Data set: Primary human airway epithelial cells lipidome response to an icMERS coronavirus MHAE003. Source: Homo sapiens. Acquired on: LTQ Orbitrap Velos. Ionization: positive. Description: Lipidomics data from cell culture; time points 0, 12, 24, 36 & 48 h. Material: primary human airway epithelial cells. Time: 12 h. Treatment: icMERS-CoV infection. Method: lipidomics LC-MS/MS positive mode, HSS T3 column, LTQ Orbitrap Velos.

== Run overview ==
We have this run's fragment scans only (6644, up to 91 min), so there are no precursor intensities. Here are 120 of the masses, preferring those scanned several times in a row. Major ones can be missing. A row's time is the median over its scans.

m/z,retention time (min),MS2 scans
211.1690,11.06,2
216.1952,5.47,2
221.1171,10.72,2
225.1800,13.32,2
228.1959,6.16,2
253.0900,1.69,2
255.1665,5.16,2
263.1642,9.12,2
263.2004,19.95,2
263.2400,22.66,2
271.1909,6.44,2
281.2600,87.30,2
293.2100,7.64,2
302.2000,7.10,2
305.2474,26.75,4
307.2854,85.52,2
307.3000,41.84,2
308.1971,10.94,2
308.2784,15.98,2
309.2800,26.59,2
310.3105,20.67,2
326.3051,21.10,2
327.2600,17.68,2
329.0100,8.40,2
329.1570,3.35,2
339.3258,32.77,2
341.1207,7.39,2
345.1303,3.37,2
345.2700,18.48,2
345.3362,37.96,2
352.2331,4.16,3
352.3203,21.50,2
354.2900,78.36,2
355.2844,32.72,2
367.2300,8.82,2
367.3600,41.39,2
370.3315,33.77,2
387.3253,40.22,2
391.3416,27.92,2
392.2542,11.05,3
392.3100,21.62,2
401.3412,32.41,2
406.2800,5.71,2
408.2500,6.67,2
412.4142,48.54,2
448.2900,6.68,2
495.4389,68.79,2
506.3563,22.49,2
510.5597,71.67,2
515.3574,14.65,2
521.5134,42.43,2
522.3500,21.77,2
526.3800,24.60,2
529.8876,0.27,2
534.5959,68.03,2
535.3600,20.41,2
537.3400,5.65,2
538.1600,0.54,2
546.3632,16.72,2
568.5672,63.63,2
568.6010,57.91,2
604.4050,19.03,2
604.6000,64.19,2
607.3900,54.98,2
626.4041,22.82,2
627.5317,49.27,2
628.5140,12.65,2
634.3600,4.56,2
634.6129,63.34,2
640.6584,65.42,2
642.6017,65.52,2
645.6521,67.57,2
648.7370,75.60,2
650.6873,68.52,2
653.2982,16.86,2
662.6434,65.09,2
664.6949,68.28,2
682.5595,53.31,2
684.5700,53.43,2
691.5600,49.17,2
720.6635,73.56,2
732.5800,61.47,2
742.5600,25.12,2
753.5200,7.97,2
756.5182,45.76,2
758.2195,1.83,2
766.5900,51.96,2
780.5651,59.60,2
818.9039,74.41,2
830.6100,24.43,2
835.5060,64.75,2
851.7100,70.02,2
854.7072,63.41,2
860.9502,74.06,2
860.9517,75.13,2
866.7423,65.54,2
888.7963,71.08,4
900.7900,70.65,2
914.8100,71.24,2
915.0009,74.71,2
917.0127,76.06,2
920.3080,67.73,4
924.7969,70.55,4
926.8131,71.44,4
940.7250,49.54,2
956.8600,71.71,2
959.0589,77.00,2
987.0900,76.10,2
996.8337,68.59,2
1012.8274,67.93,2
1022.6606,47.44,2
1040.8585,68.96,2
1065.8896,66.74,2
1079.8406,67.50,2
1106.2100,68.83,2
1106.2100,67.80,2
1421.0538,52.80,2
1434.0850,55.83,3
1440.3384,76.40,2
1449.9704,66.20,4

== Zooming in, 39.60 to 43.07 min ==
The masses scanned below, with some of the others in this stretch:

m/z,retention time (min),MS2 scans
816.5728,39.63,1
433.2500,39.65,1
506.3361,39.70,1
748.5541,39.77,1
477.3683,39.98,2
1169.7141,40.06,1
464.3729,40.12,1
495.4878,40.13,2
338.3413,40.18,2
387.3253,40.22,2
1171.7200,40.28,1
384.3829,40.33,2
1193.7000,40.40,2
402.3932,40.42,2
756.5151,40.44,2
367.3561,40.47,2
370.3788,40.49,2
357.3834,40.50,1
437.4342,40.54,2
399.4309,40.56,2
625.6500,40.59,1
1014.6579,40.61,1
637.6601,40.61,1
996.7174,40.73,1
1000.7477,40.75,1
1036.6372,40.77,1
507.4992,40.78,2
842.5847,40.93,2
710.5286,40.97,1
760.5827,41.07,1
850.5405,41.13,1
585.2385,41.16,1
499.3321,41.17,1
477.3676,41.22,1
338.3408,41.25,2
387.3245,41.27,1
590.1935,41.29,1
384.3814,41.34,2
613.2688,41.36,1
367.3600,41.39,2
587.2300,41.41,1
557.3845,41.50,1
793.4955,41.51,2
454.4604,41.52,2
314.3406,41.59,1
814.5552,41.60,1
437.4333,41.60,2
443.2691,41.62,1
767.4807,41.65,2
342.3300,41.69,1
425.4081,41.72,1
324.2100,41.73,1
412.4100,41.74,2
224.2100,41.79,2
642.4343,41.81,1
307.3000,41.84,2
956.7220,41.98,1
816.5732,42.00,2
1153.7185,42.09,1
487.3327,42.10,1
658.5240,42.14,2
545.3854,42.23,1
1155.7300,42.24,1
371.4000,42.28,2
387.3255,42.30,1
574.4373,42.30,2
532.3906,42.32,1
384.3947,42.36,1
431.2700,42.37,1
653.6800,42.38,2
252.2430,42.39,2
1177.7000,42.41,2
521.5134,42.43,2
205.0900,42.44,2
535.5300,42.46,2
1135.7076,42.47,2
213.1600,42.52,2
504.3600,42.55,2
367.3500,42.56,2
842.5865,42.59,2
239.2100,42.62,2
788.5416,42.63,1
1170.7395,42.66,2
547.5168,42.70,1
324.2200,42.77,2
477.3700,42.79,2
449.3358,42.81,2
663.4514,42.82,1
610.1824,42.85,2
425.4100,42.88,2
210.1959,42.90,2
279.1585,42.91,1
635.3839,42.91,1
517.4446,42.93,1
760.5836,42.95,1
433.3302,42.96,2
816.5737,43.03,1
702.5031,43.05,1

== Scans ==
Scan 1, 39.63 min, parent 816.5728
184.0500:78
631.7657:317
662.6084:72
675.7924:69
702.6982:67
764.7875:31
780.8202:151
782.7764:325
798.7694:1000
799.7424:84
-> Ion formula probably C44H83NO10P+. Much of the strong signal is not assigned to this ion.

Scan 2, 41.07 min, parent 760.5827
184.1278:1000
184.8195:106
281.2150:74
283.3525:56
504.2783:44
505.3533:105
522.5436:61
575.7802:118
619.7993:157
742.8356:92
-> Ion formula probably C42H83NO8P+. A better scan would help confirm this. Much of the strong signal is not assigned to this ion.

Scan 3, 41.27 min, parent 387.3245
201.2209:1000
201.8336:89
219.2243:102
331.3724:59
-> Ranked ion formulas (unconfirmed): C26H43O2+ 0.46.

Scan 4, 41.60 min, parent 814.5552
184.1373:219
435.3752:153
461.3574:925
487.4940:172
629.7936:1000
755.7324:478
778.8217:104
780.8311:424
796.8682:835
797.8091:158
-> Ion formula probably C42H82NNaO10P+. Much of the strong signal is not assigned to this ion.

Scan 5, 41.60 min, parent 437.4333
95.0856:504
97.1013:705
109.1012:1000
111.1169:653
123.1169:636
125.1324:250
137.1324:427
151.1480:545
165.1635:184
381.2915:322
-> Likely formula C29H56O2 ([M+H]+, ion C29H57O2+).
Peak assignments:
- m/z 95.0856 C7H11+
- m/z 97.1013 C7H13+
- m/z 109.1012 C8H13+
- m/z 111.1169 C8H15+
- m/z 123.1169 C9H15+
- m/z 125.1324 C9H17+
- m/z 137.1324 C10H17+
- m/z 151.1480 C11H19+
- m/z 165.1635 C12H21+

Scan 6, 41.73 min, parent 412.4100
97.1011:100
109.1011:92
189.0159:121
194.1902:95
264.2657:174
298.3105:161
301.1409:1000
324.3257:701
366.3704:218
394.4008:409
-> Mass differences fit H2O to 394.4008, C2H6O to 366.3704. By mass alone: 109.1011 C8H13+, 97.1011 C7H13+.

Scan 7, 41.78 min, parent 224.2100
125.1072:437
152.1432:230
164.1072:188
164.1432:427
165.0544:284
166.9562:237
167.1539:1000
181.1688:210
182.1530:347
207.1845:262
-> Mass differences fit NH3 to 207.1845. By mass alone: 167.1539 C10H19N2+, 164.1432 C11H18N+, 152.1432 C10H18N+, 125.1072 C7H13N2+.

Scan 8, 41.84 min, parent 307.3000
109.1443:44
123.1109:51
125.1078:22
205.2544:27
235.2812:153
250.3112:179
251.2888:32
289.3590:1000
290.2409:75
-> The ion is C21H39O+. A better scan would help confirm this. Much of the strong signal is not assigned to this ion.

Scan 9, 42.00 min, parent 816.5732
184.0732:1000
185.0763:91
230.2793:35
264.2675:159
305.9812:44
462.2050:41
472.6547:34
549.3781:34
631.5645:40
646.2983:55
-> Probably PS 38:2, C44H82NO10P, as [M+H]+.
Peak assignments:
- m/z 184.0732 C5H15NO4P+
- m/z 264.2675 C18H34N+
- m/z 631.5645 C41H75O4+ (C3H8NO6P lost)

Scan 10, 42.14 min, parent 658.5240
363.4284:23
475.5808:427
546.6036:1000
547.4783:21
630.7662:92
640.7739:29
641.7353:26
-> Likely inorganic or metal-containing ion. A better scan would help confirm this.

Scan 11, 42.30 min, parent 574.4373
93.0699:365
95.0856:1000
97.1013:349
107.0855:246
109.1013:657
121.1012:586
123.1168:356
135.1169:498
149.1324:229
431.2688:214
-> By mass alone: 149.1324 C11H17+, 135.1169 C10H15+, 123.1168 C9H15+, 121.1012 C9H13+, 109.1013 C8H13+, 107.0855 C8H11+, 97.1013 C7H13+, 95.0856 C7H11+, 93.0699 C7H9+.

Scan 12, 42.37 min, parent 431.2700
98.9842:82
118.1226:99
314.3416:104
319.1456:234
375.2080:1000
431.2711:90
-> Mass differences fit C4H8 to 375.2080. By mass alone: 118.1226 C6H16NO+.

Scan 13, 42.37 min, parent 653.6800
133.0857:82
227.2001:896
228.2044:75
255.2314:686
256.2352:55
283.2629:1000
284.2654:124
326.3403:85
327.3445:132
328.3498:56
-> Ranked ion formulas (unconfirmed): C43H89O3+ 0.76. If right, neutral C43H88O3, [M+H]+. Assuming C43H89O3+: fragments: 283.2629 C18H35O2+, 255.2314 C16H31O2+, 227.2001 C14H27O2+.

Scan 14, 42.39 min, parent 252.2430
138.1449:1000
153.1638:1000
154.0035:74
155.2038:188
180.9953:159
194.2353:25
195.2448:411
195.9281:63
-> The ion is C15H30N3+. A better scan would help confirm this. Much of the strong signal is not assigned to this ion.

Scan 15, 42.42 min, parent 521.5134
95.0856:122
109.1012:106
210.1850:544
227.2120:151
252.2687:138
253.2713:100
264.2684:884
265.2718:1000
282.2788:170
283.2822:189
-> By mass alone: 109.1012 C8H13+, 95.0856 C7H11+.

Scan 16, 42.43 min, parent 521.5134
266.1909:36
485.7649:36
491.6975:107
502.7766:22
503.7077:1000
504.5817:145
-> Likely inorganic or metal-containing ion.

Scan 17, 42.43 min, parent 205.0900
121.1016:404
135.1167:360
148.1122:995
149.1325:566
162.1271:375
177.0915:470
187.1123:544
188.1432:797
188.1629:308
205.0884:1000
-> No confident match or formula.

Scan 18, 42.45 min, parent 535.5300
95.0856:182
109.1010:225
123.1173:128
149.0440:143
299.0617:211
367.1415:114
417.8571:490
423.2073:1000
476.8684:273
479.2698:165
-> By mass alone: 123.1173 C9H15+, 109.1010 C8H13+, 95.0856 C7H11+.

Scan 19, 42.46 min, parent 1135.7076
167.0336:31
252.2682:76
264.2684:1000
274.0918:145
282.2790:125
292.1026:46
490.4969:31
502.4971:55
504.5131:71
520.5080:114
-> [M+H-H2O]+ of C57H104N2O21; a weak lead is GM3 d18:1/16:0, CCCCCCCCCCCCCC=CC(O)C(COC1OC(CO)C(OC2OC(CO)C(O)C(OC3(C(=O)O)CC(O)C(NC(C)=O)C(C(O)C(O)CO)O3)C2O)C(O)C1O)NC(=O)CCCCCCCCCCCCCCC or something close to it. Likely class: Sphingolipids.
Candidates for C57H104N2O21 [M+H-H2O]+, with the chance of each:
- GM3 d18:1/16:0, CCCCCCCCCCCCCC=CC(O)C(COC1OC(CO)C(OC2OC(CO)C(O)C(OC3(C(=O)O)CC(O)C(NC(C)=O)C(C(O)C(O)CO)O3)C2O)C(O)C1O)NC(=O)CCCCCCCCCCCCCCC, p=0.30
- something else, p=0.70
Peak assignments:
- m/z 252.2682 C17H34N+
- m/z 264.2684 C18H34N+
- m/z 274.0918 C11H16NO7+
- m/z 282.2790 C18H36NO+
- m/z 292.1026 C11H18NO8+
- m/z 502.4971 C34H64NO+
- m/z 504.5131 C34H66NO+

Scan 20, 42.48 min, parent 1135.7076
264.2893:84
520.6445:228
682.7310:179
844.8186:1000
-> Ion formula probably C57H103N2O20+. A better scan would help confirm this. Much of the strong signal is not assigned to this ion.

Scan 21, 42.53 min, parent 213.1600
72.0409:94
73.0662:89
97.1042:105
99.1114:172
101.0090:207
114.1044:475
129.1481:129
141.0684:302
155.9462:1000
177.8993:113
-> The ion is C11H21N2O2+. A better scan would help confirm this. Much of the strong signal is not assigned to this ion.

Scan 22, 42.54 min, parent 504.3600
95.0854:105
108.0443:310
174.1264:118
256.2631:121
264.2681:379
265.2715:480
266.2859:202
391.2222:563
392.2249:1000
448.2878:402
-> By mass alone: 95.0854 C7H11+.

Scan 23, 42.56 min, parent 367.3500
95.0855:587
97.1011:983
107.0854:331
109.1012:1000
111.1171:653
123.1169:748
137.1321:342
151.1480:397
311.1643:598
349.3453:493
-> By mass alone: 151.1480 C11H19+, 137.1321 C10H17+, 123.1169 C9H15+, 111.1171 C8H15+, 109.1012 C8H13+, 107.0854 C8H11+, 97.1011 C7H13+, 95.0855 C7H11+.

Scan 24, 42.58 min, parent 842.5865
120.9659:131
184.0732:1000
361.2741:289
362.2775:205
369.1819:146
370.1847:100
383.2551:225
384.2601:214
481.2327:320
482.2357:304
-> Ion formula probably C46H85NO10P+.
Peak assignments:
- m/z 184.0732 C5H15NO4P+
- m/z 361.2741 C23H37O3+
- m/z 369.1819 C19H30O5P+
- m/z 370.1847 C18H28NO7+
- m/z 383.2551 C18H40O6P+

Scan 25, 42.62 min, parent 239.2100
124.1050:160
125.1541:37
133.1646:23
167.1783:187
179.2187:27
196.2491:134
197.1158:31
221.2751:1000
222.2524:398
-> The ion is C14H27N2O+. A better scan would help confirm this. Much of the strong signal is not assigned to this ion.

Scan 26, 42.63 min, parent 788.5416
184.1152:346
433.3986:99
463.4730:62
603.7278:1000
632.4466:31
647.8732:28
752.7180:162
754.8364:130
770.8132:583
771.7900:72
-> Ion formula probably C42H79NO10P+. A better scan would help confirm this. Much of the strong signal is not assigned to this ion.

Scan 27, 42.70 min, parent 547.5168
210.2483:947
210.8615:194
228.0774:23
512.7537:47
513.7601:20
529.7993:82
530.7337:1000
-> Likely inorganic or metal-containing ion.

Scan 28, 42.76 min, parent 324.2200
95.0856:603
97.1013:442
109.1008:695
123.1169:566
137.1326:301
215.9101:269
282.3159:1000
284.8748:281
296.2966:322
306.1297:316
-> By mass alone: 137.1326 C10H17+, 123.1169 C9H15+, 109.1008 C8H13+, 97.1013 C7H13+, 95.0856 C7H11+.

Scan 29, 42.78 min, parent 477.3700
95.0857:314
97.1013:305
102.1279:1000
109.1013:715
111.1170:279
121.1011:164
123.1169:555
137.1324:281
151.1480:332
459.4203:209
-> By mass alone: 151.1480 C11H19+, 137.1324 C10H17+, 123.1169 C9H15+, 121.1011 C9H13+, 111.1170 C8H15+, 109.1013 C8H13+, 102.1279 C6H16N+, 97.1013 C7H13+, 95.0857 C7H11+.

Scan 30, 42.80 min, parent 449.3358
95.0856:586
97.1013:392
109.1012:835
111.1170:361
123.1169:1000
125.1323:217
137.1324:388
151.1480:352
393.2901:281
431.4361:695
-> By mass alone: 151.1480 C11H19+, 137.1324 C10H17+, 125.1323 C9H17+, 123.1169 C9H15+, 111.1170 C8H15+, 109.1012 C8H13+, 97.1013 C7H13+, 95.0856 C7H11+.

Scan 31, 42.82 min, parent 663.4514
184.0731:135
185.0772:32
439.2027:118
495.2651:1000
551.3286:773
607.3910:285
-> Likely Tris(2,4-di-tert-butylphenyl)phosphate, CC(C)(C)c1ccc(OP(=O)(Oc2ccc(C(C)(C)C)cc2C(C)(C)C)Oc2ccc(C(C)(C)C)cc2C(C)(C)C)c(C(C)(C)C)c1 (C42H63O4P, [M+H]+). Likely class: Organic phosphoric acids and derivatives.
Candidates for C42H63O4P [M+H]+, with the chance of each:
- Tris(2,4-di-tert-butylphenyl)phosphate, CC(C)(C)c1ccc(OP(=O)(Oc2ccc(C(C)(C)C)cc2C(C)(C)C)Oc2ccc(C(C)(C)C)cc2C(C)(C)C)c(C(C)(C)C)c1, p=0.80
- tris(3,5-ditert-butylphenyl) phosphate, CC(C)(C)c1cc(OP(=O)(Oc2cc(C(C)(C)C)cc(C(C)(C)C)c2)Oc2cc(C(C)(C)C)cc(C(C)(C)C)c2)cc(C(C)(C)C)c1, p=0.04
- something else, p=0.16
Peak assignments:
- m/z 439.2027 C26H32O4P+
- m/z 495.2651 C30H40O4P+ (C12H24 lost)
- m/z 551.3286 C34H48O4P+ (C8H16 lost)
- m/z 607.3910 C38H56O4P+ (C4H8 lost)

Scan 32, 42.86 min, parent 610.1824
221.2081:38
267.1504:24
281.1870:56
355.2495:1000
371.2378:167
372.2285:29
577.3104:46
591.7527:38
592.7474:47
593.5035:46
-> Likely siloxane background ion. A better scan would help confirm this.

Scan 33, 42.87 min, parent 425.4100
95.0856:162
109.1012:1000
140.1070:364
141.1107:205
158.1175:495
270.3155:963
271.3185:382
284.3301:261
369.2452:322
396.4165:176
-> Ranked ion formulas (unconfirmed): C26H53N2O2+ 0.33. By mass alone: 109.1012 C8H13+, 95.0856 C7H11+.

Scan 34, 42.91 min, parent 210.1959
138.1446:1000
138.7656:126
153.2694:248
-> The ion is C12H24N3+. A better scan would help confirm this. Much of the strong signal is not assigned to this ion.

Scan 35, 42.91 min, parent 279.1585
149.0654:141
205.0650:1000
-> Ion formula probably C16H23O4+. Much of the strong signal is not assigned to this ion.

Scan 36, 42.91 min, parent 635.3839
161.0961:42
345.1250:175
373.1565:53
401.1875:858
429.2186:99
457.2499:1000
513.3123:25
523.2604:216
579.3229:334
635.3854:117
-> Ranked ion formulas (unconfirmed): C39H56O5P+ 0.28. Mass differences fit C4H8 to 579.3229.

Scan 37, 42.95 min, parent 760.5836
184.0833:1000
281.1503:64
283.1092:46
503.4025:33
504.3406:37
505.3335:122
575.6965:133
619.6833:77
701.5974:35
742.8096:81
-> The ion is C42H83NO8P+. A better scan would help confirm this.

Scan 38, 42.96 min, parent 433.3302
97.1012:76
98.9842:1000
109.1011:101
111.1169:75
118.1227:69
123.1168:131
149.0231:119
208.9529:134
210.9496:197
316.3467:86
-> Ion formula probably C27H45O4+. A better scan would help confirm this. Much of the strong signal is not assigned to this ion.

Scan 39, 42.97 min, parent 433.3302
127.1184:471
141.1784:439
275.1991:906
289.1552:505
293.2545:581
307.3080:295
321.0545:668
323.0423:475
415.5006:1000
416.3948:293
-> Ion formula probably C27H45O4+. A better scan would help confirm this. Much of the strong signal is not assigned to this ion.

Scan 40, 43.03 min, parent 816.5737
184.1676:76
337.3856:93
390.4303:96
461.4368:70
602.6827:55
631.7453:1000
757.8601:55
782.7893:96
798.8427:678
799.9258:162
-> Ion formula probably C44H83NO10P+. A better scan would help confirm this. Much of the strong signal is not assigned to this ion.

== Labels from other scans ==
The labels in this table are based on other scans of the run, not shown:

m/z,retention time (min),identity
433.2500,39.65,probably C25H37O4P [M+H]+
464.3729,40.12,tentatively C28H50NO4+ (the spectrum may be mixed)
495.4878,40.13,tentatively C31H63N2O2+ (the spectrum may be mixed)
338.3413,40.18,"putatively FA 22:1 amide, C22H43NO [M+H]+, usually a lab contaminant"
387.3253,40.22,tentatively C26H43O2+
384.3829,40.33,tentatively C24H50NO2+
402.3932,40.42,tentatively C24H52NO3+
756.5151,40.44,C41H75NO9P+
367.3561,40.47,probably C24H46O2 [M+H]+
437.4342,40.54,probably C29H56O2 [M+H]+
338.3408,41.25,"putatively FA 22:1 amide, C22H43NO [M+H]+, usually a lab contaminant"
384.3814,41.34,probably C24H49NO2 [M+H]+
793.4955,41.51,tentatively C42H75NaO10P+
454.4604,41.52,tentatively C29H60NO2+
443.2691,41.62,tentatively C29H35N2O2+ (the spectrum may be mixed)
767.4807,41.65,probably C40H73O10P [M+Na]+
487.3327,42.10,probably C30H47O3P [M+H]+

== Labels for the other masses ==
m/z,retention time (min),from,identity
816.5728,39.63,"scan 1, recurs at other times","tentatively C44H83NO10P+ (the spectrum may be mixed) (perhaps background, or a peak's tail)"
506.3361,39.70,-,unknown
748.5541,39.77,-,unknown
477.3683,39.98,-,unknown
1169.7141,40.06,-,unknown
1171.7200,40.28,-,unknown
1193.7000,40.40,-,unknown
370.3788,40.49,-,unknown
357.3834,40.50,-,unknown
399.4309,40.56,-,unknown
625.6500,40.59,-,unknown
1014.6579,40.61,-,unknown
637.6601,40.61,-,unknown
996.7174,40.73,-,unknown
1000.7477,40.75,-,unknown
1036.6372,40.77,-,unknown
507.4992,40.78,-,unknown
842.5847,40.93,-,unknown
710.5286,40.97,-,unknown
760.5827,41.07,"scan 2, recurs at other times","tentatively C42H83NO8P+ (the spectrum may be mixed) (perhaps background, or a peak's tail)"
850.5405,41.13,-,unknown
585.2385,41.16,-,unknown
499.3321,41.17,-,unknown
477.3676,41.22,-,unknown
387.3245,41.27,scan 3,unknown
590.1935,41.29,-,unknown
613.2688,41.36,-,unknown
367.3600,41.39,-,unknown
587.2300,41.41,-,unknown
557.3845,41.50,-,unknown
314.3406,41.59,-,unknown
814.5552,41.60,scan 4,tentatively C42H82NNaO10P+ (the spectrum may be mixed)
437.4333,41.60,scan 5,probably C29H56O2 [M+H]+
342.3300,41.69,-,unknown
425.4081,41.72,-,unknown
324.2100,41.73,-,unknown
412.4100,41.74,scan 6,unknown
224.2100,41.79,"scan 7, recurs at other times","unknown (perhaps background, or a peak's tail)"
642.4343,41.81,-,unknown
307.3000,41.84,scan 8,probably C21H39O+ (the spectrum may be mixed)
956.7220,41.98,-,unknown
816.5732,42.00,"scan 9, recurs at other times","likely PS 38:2, C44H82NO10P [M+H]+ (perhaps background, or a peak's tail)"
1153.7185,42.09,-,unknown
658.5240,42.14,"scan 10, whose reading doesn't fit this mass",unknown
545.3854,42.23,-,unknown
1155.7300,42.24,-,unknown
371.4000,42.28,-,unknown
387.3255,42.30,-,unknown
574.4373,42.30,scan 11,unknown
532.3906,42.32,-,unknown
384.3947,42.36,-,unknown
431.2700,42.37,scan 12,unknown
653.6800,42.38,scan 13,unknown
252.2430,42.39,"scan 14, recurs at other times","probably C15H30N3+ (the spectrum may be mixed) (perhaps background, or a peak's tail)"
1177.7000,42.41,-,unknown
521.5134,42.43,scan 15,unknown
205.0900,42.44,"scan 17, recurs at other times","unknown (perhaps background, or a peak's tail)"
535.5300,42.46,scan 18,unknown
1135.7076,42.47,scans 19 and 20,"tentatively GM3 d18:1/16:0 or an isomer, C57H104N2O21 [M+H-H2O]+"
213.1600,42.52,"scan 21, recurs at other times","probably C11H21N2O2+ (the spectrum may be mixed) (perhaps background, or a peak's tail)"
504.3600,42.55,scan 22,unknown
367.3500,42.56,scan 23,unknown
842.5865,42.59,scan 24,tentatively C46H85NO10P+
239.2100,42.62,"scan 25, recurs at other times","probably C14H27N2O+ (the spectrum may be mixed) (perhaps background, or a peak's tail)"
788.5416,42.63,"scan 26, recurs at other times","tentatively C42H79NO10P+ (the spectrum may be mixed) (perhaps background, or a peak's tail)"
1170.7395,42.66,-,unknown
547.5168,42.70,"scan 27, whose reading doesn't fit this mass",unknown
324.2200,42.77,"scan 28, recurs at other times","unknown (perhaps background, or a peak's tail)"
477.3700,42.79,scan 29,unknown
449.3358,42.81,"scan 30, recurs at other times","unknown (perhaps background, or a peak's tail)"
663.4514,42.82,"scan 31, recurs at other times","likely Tris(2,4-di-tert-butylphenyl)phosphate, C42H63O4P [M+H]+, usually a lab contaminant (perhaps background, or a peak's tail)"
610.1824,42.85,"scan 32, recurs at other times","probably a siloxane background ion (perhaps background, or a peak's tail)"
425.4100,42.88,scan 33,unknown
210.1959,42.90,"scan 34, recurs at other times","probably C12H24N3+ (the spectrum may be mixed) (perhaps background, or a peak's tail)"
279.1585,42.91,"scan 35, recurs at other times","tentatively C16H23O4+ (the spectrum may be mixed) (perhaps background, or a peak's tail)"
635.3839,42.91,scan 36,unknown
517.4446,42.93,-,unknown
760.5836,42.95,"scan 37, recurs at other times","probably C42H83NO8P+ (perhaps background, or a peak's tail)"
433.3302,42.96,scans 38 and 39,tentatively C27H45O4+ (the spectrum may be mixed)
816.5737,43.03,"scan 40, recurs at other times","tentatively C44H83NO10P+ (the spectrum may be mixed) (perhaps background, or a peak's tail)"
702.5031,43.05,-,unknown